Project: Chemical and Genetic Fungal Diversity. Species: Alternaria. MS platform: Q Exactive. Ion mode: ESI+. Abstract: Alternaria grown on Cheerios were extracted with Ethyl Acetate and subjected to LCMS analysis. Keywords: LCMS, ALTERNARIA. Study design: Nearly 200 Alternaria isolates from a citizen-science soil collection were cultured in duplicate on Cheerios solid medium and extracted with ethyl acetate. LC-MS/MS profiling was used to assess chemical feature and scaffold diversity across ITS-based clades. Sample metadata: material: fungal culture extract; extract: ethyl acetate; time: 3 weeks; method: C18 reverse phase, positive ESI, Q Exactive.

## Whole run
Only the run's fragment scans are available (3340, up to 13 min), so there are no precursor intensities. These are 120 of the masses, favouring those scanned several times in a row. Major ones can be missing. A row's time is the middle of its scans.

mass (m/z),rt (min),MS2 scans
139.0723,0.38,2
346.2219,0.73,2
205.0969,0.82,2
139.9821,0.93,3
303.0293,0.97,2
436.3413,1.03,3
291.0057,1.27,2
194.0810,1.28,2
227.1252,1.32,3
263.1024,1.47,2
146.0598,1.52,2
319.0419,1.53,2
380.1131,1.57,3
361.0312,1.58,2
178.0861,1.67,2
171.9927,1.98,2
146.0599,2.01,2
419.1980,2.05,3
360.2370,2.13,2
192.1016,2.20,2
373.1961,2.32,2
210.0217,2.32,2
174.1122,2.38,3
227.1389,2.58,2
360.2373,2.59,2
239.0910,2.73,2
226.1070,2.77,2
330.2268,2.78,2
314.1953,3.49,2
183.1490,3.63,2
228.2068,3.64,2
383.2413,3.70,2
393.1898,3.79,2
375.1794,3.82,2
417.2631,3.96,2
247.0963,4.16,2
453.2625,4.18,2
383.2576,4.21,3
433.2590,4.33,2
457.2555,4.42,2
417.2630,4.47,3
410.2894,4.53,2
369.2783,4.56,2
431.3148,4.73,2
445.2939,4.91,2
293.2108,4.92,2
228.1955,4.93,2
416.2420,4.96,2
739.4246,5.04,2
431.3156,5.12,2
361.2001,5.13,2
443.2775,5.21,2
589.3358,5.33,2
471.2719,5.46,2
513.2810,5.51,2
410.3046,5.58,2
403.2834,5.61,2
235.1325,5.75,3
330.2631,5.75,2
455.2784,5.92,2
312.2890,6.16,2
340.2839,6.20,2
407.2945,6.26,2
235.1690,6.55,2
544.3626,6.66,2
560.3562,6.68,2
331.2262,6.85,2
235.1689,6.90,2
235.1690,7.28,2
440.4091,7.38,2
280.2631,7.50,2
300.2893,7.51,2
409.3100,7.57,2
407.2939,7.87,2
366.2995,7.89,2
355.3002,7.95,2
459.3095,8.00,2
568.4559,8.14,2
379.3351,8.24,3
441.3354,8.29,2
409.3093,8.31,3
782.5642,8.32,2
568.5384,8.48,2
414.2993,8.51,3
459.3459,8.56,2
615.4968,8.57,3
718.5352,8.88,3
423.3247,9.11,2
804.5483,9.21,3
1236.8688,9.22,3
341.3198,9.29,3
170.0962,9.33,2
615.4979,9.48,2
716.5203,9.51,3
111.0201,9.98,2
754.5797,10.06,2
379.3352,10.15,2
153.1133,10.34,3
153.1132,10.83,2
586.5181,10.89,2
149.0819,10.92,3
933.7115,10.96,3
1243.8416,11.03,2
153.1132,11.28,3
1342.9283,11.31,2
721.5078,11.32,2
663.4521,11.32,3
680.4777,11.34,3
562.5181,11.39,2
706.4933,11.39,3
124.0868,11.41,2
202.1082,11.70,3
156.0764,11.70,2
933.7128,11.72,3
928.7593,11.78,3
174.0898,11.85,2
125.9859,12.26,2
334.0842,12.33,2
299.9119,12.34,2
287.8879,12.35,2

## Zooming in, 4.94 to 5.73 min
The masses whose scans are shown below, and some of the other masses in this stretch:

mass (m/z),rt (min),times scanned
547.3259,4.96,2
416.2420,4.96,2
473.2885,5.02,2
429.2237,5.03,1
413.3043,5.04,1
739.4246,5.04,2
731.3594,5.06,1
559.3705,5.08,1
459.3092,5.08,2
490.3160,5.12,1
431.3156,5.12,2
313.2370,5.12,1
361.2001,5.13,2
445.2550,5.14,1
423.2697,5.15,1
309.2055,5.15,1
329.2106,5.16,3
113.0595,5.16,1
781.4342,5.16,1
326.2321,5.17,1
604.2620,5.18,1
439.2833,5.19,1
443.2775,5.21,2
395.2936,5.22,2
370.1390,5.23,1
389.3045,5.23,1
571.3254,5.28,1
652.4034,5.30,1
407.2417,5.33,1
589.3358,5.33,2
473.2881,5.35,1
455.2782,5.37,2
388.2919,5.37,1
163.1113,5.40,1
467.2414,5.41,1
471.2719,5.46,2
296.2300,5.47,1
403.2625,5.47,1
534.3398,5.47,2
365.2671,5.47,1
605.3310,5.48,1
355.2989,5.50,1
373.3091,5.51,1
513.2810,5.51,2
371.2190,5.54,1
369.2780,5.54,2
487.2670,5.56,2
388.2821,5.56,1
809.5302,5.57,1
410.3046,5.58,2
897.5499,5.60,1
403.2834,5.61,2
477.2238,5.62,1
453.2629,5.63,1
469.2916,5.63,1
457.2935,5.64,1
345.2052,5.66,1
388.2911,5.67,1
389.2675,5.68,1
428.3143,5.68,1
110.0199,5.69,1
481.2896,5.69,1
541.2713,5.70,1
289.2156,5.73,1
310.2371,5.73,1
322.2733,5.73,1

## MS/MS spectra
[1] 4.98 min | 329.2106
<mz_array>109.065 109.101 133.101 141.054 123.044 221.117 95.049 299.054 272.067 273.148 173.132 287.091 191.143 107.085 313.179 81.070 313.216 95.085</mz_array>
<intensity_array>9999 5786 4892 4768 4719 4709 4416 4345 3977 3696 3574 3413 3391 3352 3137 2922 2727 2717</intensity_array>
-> C21H29O3+; most likely C21H28O3 as [M+H]+. No structure assigned. Confidence 0.71.
Peaks: 313.179: C20H25O3+ (loss of CH4) | 273.148: C17H21O3+ (loss of C4H8) | 221.117: C13H17O3+ | 191.143: C13H19O+ | 173.132: C13H17+ | 141.054: C7H9O3+ | 133.101: C10H13+ | 123.044: C7H7O2+ | 109.101: C8H13+ | 109.065: C7H9O+ | 107.085: C8H11+ | 95.085: C7H11+ | 95.049: C6H7O+ | 81.070: C6H9+

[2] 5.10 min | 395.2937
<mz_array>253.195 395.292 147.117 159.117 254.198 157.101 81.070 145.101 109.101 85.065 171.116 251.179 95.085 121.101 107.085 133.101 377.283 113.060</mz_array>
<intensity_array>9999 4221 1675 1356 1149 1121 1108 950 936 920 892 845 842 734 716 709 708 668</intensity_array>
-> The ion is C27H39O2+. Confidence 1.00. Class: Steroids and steroid derivatives.
Peaks: 395.292: C27H39O2+ (precursor) | 377.283: C27H37O+ (loss of H2O) | 253.195: C19H25+ | 251.179: C19H23+ | 171.116: C13H15+ | 159.117: C12H15+ | 157.101: C12H13+ | 147.117: C11H15+ | 145.101: C11H13+ | 133.101: C10H13+ | 113.060: C6H9O2+ | 109.101: C8H13+ | 107.085: C8H11+ | 95.085: C7H11+ | 85.065: C5H9O+ | 81.070: C6H9+

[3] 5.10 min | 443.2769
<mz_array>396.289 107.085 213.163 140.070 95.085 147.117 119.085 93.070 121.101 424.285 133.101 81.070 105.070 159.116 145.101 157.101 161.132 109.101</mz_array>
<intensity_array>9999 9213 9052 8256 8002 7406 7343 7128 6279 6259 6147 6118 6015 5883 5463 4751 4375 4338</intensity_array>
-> Low-mass fragments fit 161.132 C12H17+, 159.116 C12H15+, 157.101 C12H13+, 147.117 C11H15+, 145.101 C11H13+, 140.070 C7H10NO2+, 133.101 C10H13+, 119.085 C9H11+, 109.101 C8H13+, 107.085 C8H11+, 105.070 C8H9+, 95.085 C7H11+, 93.070 C7H9+, 81.070 C6H9+. Formula: undetermined. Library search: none.

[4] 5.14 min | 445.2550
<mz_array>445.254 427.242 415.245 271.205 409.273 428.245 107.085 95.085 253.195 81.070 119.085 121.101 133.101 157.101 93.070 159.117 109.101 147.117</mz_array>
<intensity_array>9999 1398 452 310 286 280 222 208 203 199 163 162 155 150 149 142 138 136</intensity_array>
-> C24H38NaO6+; most likely C24H38O6 as [M+Na]+. No structure assigned. Confidence 0.78.
Peaks: 445.254: C24H38NaO6+ (precursor) | 415.245: C23H36NaO5+ (loss of CH2O) | 271.205: C19H27O+ | 253.195: C19H25+ | 159.117: C12H15+ | 157.101: C12H13+ | 147.117: C11H15+ | 133.101: C10H13+ | 119.085: C9H11+ | 109.101: C8H13+ | 107.085: C8H11+ | 95.085: C7H11+ | 93.070: C7H9+ | 81.070: C6H9+

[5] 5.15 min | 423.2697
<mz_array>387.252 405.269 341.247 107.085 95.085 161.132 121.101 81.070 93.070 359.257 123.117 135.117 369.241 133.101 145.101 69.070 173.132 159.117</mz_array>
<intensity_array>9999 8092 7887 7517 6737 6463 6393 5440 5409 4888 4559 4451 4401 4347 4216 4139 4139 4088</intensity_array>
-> Low-mass fragments fit 173.132 C13H17+, 161.132 C12H17+, 159.117 C12H15+, 145.101 C11H13+, 135.117 C10H15+, 133.101 C10H13+, 123.117 C9H15+, 107.085 C8H11+, 95.085 C7H11+, 93.070 C7H9+, 81.070 C6H9+, 69.070 C5H9+. Formula: undetermined. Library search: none.

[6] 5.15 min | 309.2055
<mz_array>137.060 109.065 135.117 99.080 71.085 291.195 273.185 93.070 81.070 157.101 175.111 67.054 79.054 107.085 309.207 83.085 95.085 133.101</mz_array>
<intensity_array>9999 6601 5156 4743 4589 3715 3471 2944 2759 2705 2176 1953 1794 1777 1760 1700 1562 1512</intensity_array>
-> Level 3: related to FA 18:3;O, with +O -H2 (+13.9793 Da). Formula C18H28O4, [M+H]+. Treat the relationship as a lead only.
Peaks: 309.207: C18H29O4+ (precursor) | 291.195: C18H27O3+ (loss of H2O) | 175.111: C12H15O+ | 135.117: C10H15+ | 133.101: C10H13+ | 109.065: C7H9O+ | 107.085: C8H11+ | 99.080: C6H11O+ | 95.085: C7H11+ | 93.070: C7H9+ | 83.085: C6H11+ | 81.070: C6H9+ | 79.054: C6H7+ | 71.085: C5H11+ | 67.054: C5H7+

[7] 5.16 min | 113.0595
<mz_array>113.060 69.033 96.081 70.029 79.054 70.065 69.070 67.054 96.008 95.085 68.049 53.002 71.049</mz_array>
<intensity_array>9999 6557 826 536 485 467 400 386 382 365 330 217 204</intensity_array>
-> Tentatively (Hydroxyethyl)methacrylate, C=C(C)C(=O)OCCO (C6H10O3, [M+H-H2O]+). Confidence 0.67.
Possible structures for C6H10O3 [M+H-H2O]+ (probability): (Hydroxyethyl)methacrylate, C=C(C)C(=O)OCCO: 0.67 | something else: 0.33
Peaks: 113.060: C6H9O2+ (precursor) | 69.070: C5H9+ (loss of CO2) | 69.033: C4H5O+ (loss of C2H4O) | 67.054: C5H7+ (loss of CH2O2)

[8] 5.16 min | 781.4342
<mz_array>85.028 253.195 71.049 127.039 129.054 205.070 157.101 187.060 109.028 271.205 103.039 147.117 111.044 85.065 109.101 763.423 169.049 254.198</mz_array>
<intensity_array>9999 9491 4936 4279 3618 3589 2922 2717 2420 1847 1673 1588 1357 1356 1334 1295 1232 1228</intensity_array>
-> C41H65O14+; most likely C41H64O14 as [M+H]+. No structure assigned. Confidence 0.81. Class: Steroids and steroid derivatives.
Peaks: 763.423: C41H63O13+ (loss of H2O) | 271.205: C19H27O+ | 253.195: C19H25+ | 205.070: C8H13O6+ | 187.060: C8H11O5+ | 169.049: C8H9O4+ | 157.101: C12H13+ | 147.117: C11H15+ | 129.054: C6H9O3+ | 127.039: C6H7O3+ | 111.044: C6H7O2+ | 109.101: C8H13+ | 109.028: C6H5O2+ | 103.039: C4H7O3+ | 85.065: C5H9O+ | 85.028: C4H5O2+ | 71.049: C4H7O+

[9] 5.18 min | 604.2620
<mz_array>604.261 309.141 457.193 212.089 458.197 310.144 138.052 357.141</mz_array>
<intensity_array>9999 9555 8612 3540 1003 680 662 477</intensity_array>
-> C31H39N3NaO8+; most likely C31H39N3O8 as [M+Na]+. No structure assigned. Confidence 0.78.
Peaks: 604.261: C31H39N3NaO8+ (precursor) | 457.193: C22H30N2NaO7+ | 357.141: C17H22N2NaO5+ | 309.141: C13H22N2NaO5+ | 212.089: C8H15NNaO4+ | 138.052: C5H9NNaO2+

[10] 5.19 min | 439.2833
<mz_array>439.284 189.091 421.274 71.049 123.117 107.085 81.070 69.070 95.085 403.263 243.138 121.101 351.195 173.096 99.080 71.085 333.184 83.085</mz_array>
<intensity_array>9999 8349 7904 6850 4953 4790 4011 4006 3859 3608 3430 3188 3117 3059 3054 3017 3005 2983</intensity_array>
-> The ion is C28H39O4+. Confidence 0.99.
Peaks: 439.284: C28H39O4+ (precursor) | 421.274: C28H37O3+ (loss of H2O) | 403.263: C28H35O2+ (loss of 2 H2O) | 351.195: C23H27O3+ (loss of C5H12O) | 243.138: C16H19O2+ | 189.091: C12H13O2+ | 173.096: C12H13O+ | 123.117: C9H15+ | 107.085: C8H11+ | 99.080: C6H11O+ | 95.085: C7H11+ | 83.085: C6H11+ | 81.070: C6H9+ | 71.085: C5H11+ | 71.049: C4H7O+ | 69.070: C5H9+

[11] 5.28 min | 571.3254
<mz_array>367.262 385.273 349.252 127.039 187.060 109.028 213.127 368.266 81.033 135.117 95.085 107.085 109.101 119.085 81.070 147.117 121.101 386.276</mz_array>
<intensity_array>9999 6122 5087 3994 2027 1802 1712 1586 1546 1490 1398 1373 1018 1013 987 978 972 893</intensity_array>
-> Ion formula probably C33H47O8+. Confidence 0.85.
Peaks: 385.273: C25H37O3+ | 367.262: C25H35O2+ | 349.252: C25H33O+ | 213.127: C15H17O+ | 187.060: C8H11O5+ | 147.117: C11H15+ | 135.117: C10H15+ | 127.039: C6H7O3+ | 119.085: C9H11+ | 109.101: C8H13+ | 109.028: C6H5O2+ | 107.085: C8H11+ | 95.085: C7H11+ | 81.070: C6H9+ | 81.033: C5H5O+

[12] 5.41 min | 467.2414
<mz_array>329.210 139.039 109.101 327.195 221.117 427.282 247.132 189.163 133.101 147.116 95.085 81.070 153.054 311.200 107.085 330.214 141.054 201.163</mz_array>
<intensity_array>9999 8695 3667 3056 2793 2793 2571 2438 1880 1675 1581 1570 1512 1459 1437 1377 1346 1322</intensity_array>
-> Ion formula probably C28H35O6+. Confidence 0.76.
Peaks: 329.210: C21H29O3+ | 327.195: C21H27O3+ | 311.200: C21H27O2+ | 247.132: C15H19O3+ | 221.117: C13H17O3+ | 201.163: C15H21+ | 189.163: C14H21+ | 153.054: C8H9O3+ | 147.116: C11H15+ | 141.054: C7H9O3+ | 139.039: C7H7O3+ | 133.101: C10H13+ | 109.101: C8H13+ | 107.085: C8H11+ | 95.085: C7H11+ | 81.070: C6H9+

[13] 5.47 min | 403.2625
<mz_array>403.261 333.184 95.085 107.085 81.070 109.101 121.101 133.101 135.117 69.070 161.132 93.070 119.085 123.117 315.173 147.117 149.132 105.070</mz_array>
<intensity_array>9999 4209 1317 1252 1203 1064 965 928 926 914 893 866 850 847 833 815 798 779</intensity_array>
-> Ion formula probably C28H35O2+. May be an in-source fragment. Confidence 0.68.
Peaks: 403.261: C28H35O2+ (precursor) | 333.184: C23H25O2+ (loss of C5H10) | 315.173: C23H23O+ (loss of C5H12O) | 161.132: C12H17+ | 149.132: C11H17+ | 147.117: C11H15+ | 135.117: C10H15+ | 133.101: C10H13+ | 123.117: C9H15+ | 119.085: C9H11+ | 109.101: C8H13+ | 107.085: C8H11+ | 105.070: C8H9+ | 95.085: C7H11+ | 93.070: C7H9+ | 81.070: C6H9+ | 69.070: C5H9+

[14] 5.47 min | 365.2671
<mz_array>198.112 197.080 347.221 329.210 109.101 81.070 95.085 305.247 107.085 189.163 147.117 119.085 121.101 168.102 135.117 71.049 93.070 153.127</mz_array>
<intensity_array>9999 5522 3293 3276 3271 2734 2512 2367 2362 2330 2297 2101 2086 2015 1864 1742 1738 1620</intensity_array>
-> Mass differences fit C2H4O2 to 305.247. Low-mass fragments fit 153.127 C10H17O+, 147.117 C11H15+, 135.117 C10H15+, 119.085 C9H11+, 109.101 C8H13+, 107.085 C8H11+, 95.085 C7H11+, 93.070 C7H9+, 81.070 C6H9+, 71.049 C4H7O+. Formula: undetermined. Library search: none.

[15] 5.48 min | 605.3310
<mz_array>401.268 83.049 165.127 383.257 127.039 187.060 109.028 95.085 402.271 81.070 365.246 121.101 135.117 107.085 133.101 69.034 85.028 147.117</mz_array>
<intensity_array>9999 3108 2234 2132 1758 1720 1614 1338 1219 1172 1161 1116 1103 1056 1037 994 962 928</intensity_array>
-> C33H49O10+; most likely C33H48O10 as [M+H]+. No structure assigned. Confidence 0.95.
Peaks: 401.268: C25H37O4+ | 383.257: C25H35O3+ | 365.246: C25H33O2+ | 187.060: C8H11O5+ | 165.127: C11H17O+ | 147.117: C11H15+ | 135.117: C10H15+ | 133.101: C10H13+ | 127.039: C6H7O3+ | 109.028: C6H5O2+ | 107.085: C8H11+ | 95.085: C7H11+ | 85.028: C4H5O2+ | 83.049: C5H7O+ | 81.070: C6H9+ | 69.034: C4H5O+

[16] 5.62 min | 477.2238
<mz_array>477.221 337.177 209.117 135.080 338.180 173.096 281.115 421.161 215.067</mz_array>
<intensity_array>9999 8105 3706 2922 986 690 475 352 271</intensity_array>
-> Low-mass fragments fit 135.080 C9H11O+. Formula: undetermined. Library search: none.

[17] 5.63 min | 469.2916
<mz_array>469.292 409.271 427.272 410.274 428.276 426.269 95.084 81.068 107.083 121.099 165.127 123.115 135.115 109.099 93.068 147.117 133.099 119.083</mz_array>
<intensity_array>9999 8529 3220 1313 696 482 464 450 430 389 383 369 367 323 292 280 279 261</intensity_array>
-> C27H42NaO5+; most likely C27H42O5 as [M+Na]+. No structure assigned. Confidence 1.00.
Peaks: 469.292: C27H42NaO5+ (precursor) | 409.271: C25H38NaO3+ (loss of C2H4O2) | 165.127: C11H17O+

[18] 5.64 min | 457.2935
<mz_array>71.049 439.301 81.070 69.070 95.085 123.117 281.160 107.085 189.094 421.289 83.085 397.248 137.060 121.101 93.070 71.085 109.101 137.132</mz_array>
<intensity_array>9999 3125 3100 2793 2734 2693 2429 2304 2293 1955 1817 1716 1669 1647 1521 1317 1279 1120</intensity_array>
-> Ion formula probably C28H41O5+. Confidence 0.83.
Peaks: 137.132: C10H17+ | 137.060: C8H9O2+ | 123.117: C9H15+ | 109.101: C8H13+ | 107.085: C8H11+ | 95.085: C7H11+ | 93.070: C7H9+ | 83.085: C6H11+ | 81.070: C6H9+ | 71.085: C5H11+ | 71.049: C4H7O+ | 69.070: C5H9+

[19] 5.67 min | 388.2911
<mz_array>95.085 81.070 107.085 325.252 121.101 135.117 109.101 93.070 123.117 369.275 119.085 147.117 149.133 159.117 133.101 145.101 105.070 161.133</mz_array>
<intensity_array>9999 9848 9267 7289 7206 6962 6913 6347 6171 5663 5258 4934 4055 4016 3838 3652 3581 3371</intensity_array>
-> Ion formula probably C25H39O3+. The selected precursor is its M+1 isotope peak. Confidence 0.83.

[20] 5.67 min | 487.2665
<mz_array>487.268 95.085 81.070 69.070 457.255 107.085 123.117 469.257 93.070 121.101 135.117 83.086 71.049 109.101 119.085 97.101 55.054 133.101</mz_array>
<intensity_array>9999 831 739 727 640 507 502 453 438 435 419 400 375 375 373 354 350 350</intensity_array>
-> Ion formula probably C28H39O7+. This scan alone may not settle the call. Confidence 0.77.
Peaks: 487.268: C28H39O7+ (precursor) | 469.257: C28H37O6+ (loss of H2O) | 135.117: C10H15+ | 133.101: C10H13+ | 123.117: C9H15+ | 119.085: C9H11+ | 109.101: C8H13+ | 107.085: C8H11+ | 97.101: C7H13+ | 95.085: C7H11+ | 93.070: C7H9+ | 83.086: C6H11+ | 81.070: C6H9+ | 71.049: C4H7O+ | 69.070: C5H9+ | 55.054: C4H7+

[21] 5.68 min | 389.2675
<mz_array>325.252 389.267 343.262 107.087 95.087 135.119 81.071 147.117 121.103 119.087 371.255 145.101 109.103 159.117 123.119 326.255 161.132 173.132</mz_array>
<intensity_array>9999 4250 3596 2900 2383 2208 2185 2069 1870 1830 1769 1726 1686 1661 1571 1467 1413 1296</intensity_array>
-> Ion formula probably C24H37O4+. Another ion of the same compound would help confirm this.

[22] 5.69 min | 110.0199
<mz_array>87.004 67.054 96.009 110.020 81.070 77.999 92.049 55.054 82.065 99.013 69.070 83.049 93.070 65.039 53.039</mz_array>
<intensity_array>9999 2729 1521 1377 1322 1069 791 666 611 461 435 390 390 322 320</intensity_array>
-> Formula: undetermined. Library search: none.

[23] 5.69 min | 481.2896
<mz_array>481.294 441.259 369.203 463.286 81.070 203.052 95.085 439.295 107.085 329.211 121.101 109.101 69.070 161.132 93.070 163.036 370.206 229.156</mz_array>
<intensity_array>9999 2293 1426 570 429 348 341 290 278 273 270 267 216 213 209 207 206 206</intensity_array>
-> Low-mass fragments fit 161.132 C12H17+, 109.101 C8H13+, 107.085 C8H11+, 95.085 C7H11+, 93.070 C7H9+, 81.070 C6H9+, 69.070 C5H9+. Candidate ion formulas, none certain: C25H41N2O7+ 0.22. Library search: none.

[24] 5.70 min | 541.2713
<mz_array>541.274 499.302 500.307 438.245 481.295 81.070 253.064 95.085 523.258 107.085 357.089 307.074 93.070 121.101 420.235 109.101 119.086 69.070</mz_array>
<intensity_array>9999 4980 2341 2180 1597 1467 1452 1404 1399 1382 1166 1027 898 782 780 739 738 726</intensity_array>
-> Low-mass fragments fit 119.086 C9H11+, 109.101 C8H13+, 107.085 C8H11+, 95.085 C7H11+, 93.070 C7H9+, 81.070 C6H9+, 69.070 C5H9+. Formula: undetermined. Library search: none.

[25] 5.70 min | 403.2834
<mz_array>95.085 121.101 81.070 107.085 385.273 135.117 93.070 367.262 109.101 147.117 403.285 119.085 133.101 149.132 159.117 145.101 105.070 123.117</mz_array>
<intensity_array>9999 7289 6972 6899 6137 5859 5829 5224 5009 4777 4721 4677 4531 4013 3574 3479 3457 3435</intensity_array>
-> Tentatively terpestacin, CC1=CCC2(C)C(=O)C(O)=C(C(C)CO)C2CC=C(C)C(O)CCC(C)=CCC1 (C25H38O4, [M+H]+). Confidence 0.51.
Possible structures for C25H38O4 [M+H]+ (probability): terpestacin, CC1=CCC2(C)C(=O)C(O)=C(C(C)CO)C2CC=C(C)C(O)CCC(C)=CCC1: 0.51 | something else: 0.49
Peaks: 403.285: C25H39O4+ (precursor) | 385.273: C25H37O3+ (loss of H2O) | 367.262: C25H35O2+ (loss of 2 H2O) | 159.117: C12H15+ | 149.132: C11H17+ | 147.117: C11H15+ | 145.101: C11H13+ | 135.117: C10H15+ | 133.101: C10H13+ | 123.117: C9H15+ | 119.085: C9H11+ | 109.101: C8H13+ | 107.085: C8H11+ | 105.070: C8H9+ | 95.085: C7H11+ | 93.070: C7H9+ | 81.070: C6H9+

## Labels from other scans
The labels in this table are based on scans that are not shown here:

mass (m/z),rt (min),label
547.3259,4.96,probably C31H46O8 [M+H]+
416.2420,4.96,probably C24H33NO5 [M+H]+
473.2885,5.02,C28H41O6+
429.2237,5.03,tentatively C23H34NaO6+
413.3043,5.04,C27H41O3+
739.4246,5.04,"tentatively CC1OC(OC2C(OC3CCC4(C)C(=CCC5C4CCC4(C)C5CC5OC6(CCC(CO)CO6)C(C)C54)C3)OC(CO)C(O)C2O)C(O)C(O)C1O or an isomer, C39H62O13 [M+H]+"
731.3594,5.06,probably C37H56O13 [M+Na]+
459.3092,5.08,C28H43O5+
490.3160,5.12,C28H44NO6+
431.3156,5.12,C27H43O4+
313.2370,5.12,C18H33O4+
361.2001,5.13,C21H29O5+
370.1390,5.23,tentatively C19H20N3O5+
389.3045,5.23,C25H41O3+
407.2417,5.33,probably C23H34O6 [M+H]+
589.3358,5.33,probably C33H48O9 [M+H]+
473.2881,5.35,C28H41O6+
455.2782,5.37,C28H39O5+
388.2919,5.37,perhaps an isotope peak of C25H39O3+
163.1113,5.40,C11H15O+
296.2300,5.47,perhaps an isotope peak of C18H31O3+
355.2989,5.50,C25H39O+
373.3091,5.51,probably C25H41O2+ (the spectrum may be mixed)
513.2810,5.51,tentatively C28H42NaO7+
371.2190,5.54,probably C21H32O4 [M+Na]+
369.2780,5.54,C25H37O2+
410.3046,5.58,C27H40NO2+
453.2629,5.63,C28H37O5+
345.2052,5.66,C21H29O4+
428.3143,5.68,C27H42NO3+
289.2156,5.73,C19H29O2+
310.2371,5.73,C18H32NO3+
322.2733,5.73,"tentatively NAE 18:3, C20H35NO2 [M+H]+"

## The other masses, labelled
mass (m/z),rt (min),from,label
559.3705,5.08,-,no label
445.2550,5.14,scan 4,probably C24H38O6 [M+Na]+
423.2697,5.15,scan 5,no label
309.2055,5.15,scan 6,probably C18H28O4 [M+H]+
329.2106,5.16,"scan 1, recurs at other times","probably C21H28O3 [M+H]+ (perhaps background, or a peak's tail)"
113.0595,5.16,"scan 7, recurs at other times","tentatively (Hydroxyethyl)methacrylate, C6H10O3 [M+H-H2O]+, usually a lab contaminant (perhaps background, or a peak's tail)"
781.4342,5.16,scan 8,probably C41H64O14 [M+H]+
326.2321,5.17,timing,probably [M+NH4]+ of the molecule that gives 309.2055 (C18H28O4)
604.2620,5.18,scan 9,probably C31H39N3O8 [M+Na]+
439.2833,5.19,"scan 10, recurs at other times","C28H39O4+ (perhaps background, or a peak's tail)"
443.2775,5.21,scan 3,no label
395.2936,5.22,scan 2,C27H39O2+
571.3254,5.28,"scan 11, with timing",probably [M+H-H2O]+ of the molecule that gives 589.3358 (C33H48O9)
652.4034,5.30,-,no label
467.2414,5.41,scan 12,tentatively C28H35O6+
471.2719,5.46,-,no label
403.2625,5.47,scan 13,tentatively C28H35O2+
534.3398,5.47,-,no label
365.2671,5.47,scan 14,no label
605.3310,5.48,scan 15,probably C33H48O10 [M+H]+
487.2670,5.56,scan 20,tentatively C28H39O7+
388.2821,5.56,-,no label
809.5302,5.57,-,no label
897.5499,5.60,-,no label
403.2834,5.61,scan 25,"tentatively terpestacin, C25H38O4 [M+H]+"
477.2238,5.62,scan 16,no label
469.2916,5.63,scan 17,probably C27H42O5 [M+Na]+
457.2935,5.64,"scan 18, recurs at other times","tentatively C28H41O5+ (perhaps background, or a peak's tail)"
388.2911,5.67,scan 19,perhaps an isotope peak of C25H39O3+
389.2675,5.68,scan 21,tentatively C24H37O4+
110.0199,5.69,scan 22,no label
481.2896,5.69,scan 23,no label
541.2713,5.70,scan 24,no label

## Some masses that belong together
- At 5.15 min, 2 masses probably come from one molecule, C18H28O4: 309.2055 [M+H]+ and 326.2321 [M+NH4]+.
- At 5.33 min, 2 masses probably come from one molecule, C33H48O9: 589.3358 [M+H]+ and 571.3254 [M+H-H2O]+.